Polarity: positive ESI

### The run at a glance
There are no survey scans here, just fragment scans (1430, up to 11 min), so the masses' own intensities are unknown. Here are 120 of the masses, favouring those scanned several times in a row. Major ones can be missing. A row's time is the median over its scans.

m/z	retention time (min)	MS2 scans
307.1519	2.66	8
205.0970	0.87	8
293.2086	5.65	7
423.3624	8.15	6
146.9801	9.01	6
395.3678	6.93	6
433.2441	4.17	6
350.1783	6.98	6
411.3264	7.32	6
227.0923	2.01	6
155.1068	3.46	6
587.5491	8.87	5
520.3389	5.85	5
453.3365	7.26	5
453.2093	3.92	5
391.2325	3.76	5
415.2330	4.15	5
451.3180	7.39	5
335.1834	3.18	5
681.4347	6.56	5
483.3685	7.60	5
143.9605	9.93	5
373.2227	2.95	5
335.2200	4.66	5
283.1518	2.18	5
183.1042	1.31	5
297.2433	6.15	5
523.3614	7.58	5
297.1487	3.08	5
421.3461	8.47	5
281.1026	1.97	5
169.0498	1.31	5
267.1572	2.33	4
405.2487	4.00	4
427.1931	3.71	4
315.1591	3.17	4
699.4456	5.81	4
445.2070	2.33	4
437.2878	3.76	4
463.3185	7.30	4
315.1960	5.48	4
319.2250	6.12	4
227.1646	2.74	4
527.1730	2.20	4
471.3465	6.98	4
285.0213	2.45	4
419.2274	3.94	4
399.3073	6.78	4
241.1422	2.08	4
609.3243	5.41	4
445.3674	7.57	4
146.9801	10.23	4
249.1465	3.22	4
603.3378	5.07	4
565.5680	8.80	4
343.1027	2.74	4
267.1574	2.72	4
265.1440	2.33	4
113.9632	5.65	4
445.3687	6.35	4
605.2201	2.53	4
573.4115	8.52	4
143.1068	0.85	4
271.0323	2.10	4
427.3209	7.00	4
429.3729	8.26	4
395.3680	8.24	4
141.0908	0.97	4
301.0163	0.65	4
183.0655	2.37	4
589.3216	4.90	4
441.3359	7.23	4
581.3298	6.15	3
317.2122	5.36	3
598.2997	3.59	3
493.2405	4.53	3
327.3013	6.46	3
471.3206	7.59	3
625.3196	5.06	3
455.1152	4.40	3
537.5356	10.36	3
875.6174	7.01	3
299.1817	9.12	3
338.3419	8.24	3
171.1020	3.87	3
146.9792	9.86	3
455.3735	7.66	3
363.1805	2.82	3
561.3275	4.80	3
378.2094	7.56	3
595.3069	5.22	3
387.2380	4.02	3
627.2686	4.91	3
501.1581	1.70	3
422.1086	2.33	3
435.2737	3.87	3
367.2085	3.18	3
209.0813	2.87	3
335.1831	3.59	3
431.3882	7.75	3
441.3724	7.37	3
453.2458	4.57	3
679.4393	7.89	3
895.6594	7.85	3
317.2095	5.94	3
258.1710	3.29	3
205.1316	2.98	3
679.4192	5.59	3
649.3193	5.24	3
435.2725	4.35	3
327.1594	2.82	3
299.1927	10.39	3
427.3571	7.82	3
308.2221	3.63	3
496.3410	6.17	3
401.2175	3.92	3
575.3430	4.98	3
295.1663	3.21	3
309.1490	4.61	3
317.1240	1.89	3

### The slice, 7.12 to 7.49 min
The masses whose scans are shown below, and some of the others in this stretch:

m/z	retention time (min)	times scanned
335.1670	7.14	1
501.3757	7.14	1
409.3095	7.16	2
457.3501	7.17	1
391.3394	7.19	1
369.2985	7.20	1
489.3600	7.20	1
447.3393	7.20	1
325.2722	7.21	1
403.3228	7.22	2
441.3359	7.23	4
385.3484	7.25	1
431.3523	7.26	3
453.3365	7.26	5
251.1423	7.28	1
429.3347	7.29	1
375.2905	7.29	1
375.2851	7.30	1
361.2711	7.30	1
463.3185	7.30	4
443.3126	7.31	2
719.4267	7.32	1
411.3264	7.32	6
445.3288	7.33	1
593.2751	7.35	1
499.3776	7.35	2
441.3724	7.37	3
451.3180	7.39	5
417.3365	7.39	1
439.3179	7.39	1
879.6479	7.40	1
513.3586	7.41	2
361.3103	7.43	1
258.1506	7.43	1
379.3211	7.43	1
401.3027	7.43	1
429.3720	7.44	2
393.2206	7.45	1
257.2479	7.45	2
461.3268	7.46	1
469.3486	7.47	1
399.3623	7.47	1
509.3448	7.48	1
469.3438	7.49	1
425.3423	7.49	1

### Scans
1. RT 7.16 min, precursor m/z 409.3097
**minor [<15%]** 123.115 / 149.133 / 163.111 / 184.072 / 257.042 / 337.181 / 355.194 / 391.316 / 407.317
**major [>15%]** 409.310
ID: By mass alone: 163.111 C11H15O+.

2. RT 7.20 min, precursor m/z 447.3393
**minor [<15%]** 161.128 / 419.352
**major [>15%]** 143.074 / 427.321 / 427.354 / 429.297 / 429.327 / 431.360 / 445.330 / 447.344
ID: Mass differences fit H2O to 429.327. By mass alone: 161.128 C7H17N2O2+.

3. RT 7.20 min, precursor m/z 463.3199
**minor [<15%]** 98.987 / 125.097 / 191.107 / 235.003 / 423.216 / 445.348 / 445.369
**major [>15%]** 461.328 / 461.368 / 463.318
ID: By mass alone: 125.097 C8H13O+.

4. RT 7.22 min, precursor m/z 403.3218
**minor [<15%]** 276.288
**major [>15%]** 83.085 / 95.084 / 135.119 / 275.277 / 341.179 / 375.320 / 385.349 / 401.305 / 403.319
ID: Best ion formula, uncertain: C26H43O3+. This scan alone may not settle the call.

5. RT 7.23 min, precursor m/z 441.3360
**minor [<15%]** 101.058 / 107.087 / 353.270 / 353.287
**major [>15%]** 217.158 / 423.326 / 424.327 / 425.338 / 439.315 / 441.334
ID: Mass differences fit H2O to 423.326. The ion is C29H45O3+.

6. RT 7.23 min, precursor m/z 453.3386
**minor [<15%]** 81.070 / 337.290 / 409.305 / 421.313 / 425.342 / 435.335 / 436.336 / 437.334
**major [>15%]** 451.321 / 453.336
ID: Mass differences fit CO to 425.342, CH4O to 421.313. Best ion formula, uncertain: C30H45O3+. This scan alone may not settle the call.

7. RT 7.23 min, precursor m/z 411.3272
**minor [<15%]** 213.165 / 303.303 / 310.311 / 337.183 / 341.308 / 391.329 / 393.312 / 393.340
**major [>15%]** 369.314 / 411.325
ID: Best ion formula, uncertain: C28H43O2+. This scan alone may not settle the call.

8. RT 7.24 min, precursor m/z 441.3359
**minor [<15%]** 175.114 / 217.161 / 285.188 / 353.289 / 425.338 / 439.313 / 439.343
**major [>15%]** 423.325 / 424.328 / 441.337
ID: Mass differences fit H2O to 423.325. Likely formula C29H44O3 ([M+H]+, ion C29H45O3+). This scan alone may not settle the call. Estimated probability 0.74.

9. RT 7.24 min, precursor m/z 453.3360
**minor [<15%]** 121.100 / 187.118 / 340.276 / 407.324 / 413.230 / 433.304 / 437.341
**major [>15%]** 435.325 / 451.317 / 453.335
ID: Mass differences fit H2O to 435.325. The ion is C30H45O3+.

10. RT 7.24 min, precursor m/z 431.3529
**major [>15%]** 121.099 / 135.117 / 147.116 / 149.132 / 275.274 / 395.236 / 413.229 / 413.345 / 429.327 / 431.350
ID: Best ion formula, uncertain: C28H47O3+.

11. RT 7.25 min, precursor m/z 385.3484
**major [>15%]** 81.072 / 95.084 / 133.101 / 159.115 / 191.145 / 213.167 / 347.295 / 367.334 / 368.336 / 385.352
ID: By mass alone: 133.101 C10H13+.

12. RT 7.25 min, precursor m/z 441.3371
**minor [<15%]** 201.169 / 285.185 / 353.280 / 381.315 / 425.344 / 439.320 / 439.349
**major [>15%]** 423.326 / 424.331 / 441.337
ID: Mass differences fit H2O to 423.326. Likely formula C29H44O3 ([M+H]+, ion C29H45O3+). Estimated probability 0.83.

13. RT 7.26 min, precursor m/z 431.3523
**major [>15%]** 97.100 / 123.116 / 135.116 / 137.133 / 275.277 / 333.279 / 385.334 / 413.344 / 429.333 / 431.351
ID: Best ion formula, uncertain: C28H47O3+.

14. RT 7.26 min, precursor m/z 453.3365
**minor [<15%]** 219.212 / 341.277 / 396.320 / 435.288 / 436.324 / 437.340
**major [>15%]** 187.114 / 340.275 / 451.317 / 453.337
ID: The ion is C30H45O3+.

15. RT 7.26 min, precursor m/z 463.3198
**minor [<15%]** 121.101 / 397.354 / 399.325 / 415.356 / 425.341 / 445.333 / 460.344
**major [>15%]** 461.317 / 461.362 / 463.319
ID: Comes out with scan 8, and the two masses fit one molecule, C29H44O3, as [M+H]+ there and [M+Na]+ here. So this ion is probably C29H44NaO3+.

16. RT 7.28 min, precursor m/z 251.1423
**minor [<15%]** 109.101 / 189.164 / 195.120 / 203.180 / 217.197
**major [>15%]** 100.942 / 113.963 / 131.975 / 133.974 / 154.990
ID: By mass alone: 109.101 C8H13+.

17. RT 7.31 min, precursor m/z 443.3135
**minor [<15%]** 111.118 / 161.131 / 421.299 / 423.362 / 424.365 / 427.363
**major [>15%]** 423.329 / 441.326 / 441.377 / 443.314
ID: Best ion formula, uncertain: C26H44NaO4+.

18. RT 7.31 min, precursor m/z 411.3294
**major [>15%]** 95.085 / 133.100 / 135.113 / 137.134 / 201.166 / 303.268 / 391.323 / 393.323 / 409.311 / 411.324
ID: Mass differences fit HF to 391.323. By mass alone: 133.100 C10H13+, 95.085 C7H11+.

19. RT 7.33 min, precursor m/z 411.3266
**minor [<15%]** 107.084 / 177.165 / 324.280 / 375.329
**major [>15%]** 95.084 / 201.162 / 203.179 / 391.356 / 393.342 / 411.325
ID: Best ion formula, uncertain: C28H43O2+.

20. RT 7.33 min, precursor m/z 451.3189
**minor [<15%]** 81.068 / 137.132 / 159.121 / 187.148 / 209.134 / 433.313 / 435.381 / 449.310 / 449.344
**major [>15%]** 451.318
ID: By mass alone: 137.132 C10H17+.

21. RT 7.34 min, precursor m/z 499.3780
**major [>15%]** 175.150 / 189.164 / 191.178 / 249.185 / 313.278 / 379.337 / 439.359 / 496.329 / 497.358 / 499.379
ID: Best ion formula, uncertain: C32H51O4+.

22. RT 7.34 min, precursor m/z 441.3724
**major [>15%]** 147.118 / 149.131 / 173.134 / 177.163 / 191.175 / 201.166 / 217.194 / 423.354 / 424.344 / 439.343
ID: The ion is C30H49O2+.

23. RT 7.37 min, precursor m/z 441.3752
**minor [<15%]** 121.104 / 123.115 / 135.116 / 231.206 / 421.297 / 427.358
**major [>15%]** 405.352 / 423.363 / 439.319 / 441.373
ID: Mass differences fit H2O to 423.363. By mass alone: 135.116 C10H15+.

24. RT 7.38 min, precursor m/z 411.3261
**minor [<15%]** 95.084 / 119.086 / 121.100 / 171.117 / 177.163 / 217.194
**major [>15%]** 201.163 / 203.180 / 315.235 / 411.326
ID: Best ion formula, uncertain: C28H43O2+. This scan alone may not settle the call.

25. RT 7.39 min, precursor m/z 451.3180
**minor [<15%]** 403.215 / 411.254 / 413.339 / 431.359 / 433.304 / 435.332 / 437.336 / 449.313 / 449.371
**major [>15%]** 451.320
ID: No confident match or formula.

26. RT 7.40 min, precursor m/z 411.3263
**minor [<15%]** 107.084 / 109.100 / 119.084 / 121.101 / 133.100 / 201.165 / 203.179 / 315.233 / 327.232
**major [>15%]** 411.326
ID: Best ion formula, uncertain: C28H43O2+. This scan alone may not settle the call.

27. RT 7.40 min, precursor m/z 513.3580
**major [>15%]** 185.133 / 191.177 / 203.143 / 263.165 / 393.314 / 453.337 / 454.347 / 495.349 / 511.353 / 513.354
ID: Mass differences fit C2H4O2 to 453.337. The ion is C32H49O5+.

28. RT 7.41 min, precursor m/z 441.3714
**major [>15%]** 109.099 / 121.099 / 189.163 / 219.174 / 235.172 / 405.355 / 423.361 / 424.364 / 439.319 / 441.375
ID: Mass differences fit H2O to 423.361. The ion is C30H49O2+. This scan alone may not settle the call.

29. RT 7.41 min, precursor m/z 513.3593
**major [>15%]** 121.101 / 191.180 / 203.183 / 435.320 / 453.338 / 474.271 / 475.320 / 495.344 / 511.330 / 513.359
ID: Mass differences fit C2H4O2 to 453.338. The ion is C32H49O5+. This scan alone may not settle the call.

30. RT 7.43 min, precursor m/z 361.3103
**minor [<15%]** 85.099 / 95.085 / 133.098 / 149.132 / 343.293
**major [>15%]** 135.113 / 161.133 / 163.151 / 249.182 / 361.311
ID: The ion is C24H41O2+.

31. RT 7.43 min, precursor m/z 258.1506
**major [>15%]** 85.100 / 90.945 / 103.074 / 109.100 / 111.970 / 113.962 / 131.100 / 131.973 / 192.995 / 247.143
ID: No confident match or formula.

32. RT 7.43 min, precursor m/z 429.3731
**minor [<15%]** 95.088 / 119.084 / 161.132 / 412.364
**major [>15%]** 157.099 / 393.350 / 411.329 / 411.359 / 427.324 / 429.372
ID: Best ion formula, uncertain: C29H49O2+.

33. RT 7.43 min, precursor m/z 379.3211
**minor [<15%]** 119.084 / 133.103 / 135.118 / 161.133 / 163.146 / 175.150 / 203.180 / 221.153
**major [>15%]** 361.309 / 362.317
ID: Mass differences fit H2O to 361.309. Likely formula C24H42O3 ([M+H]+, ion C24H43O3+). Estimated probability 0.71.

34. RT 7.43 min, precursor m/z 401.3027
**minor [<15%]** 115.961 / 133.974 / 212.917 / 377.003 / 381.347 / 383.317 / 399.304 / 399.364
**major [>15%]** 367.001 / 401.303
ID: Comes out with scan 33, and together they fit one molecule, C24H42O3, as [M+H]+ there and [M+Na]+ here. That would make the ion C24H42NaO3+.

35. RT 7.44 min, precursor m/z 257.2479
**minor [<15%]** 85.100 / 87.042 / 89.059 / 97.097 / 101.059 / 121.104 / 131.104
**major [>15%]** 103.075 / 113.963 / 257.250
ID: By mass alone: 103.075 C5H11O2+, 89.059 C4H9O2+. Often a marker: 89.059 (polyethylene glycol unit); isomers are possible.

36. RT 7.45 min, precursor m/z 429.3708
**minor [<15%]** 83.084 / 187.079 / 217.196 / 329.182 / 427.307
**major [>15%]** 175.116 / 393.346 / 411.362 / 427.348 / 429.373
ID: Best ion formula, uncertain: C29H49O2+. This scan alone may not settle the call.

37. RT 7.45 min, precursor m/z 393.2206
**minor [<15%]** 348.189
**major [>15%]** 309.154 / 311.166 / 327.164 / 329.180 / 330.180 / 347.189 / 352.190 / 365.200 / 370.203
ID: Ranked ion formulas (unconfirmed): C21H33N2O3S+ 0.24.

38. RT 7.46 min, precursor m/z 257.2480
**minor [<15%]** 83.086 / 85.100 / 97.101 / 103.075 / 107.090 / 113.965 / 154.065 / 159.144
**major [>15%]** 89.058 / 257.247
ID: Best ion formula, uncertain: C16H33O2+.

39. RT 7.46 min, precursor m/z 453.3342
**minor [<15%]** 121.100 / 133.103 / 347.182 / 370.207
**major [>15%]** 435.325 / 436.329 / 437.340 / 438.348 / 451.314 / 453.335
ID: The ion is C30H45O3+. This scan alone may not settle the call.

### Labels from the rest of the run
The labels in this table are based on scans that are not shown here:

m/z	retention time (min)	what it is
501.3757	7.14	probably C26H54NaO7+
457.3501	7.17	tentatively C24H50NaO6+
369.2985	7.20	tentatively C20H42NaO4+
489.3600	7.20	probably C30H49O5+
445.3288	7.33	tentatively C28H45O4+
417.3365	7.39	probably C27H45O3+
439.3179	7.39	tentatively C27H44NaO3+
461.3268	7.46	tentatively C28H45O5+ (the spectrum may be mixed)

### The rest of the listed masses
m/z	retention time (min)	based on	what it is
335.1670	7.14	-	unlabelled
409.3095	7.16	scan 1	unlabelled
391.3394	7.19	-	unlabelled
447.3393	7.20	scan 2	unlabelled
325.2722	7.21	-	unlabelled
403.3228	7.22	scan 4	tentatively C26H43O3+
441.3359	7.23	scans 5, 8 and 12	probably C29H44O3 [M+H]+
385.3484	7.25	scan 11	unlabelled
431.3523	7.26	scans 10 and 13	tentatively C28H47O3+
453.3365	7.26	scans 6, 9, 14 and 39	tentatively C30H45O3+
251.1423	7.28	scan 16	unlabelled
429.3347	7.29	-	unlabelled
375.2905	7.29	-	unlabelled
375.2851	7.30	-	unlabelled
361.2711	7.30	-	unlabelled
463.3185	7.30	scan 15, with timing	probably [M+Na]+ of the molecule that gives 441.3359 (C29H44O3)
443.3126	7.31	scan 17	tentatively C26H44NaO4+
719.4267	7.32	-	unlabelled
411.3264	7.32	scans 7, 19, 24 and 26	tentatively C28H43O2+
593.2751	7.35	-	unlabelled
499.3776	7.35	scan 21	tentatively C32H51O4+
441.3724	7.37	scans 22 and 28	probably C30H49O2+
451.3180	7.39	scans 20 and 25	unlabelled
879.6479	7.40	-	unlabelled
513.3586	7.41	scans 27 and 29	probably C32H49O5+
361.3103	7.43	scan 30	probably C24H41O2+
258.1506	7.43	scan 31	unlabelled
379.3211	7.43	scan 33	probably C24H42O3 [M+H]+
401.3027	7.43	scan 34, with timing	probably [M+Na]+ of the molecule that gives 379.3211 (C24H42O3)
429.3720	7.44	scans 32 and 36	tentatively C29H49O2+
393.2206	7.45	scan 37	unlabelled
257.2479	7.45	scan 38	tentatively C16H33O2+
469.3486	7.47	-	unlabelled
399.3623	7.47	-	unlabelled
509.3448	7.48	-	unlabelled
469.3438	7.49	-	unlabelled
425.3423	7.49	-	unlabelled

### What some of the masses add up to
- At 7.23 min, 2 masses probably come from one molecule, C29H44O3: 441.3359 [M+H]+ and 463.3185 [M+Na]+.
- At 7.43 min, 2 masses probably come from one molecule, C24H42O3: 379.3211 [M+H]+ and 401.3027 [M+Na]+.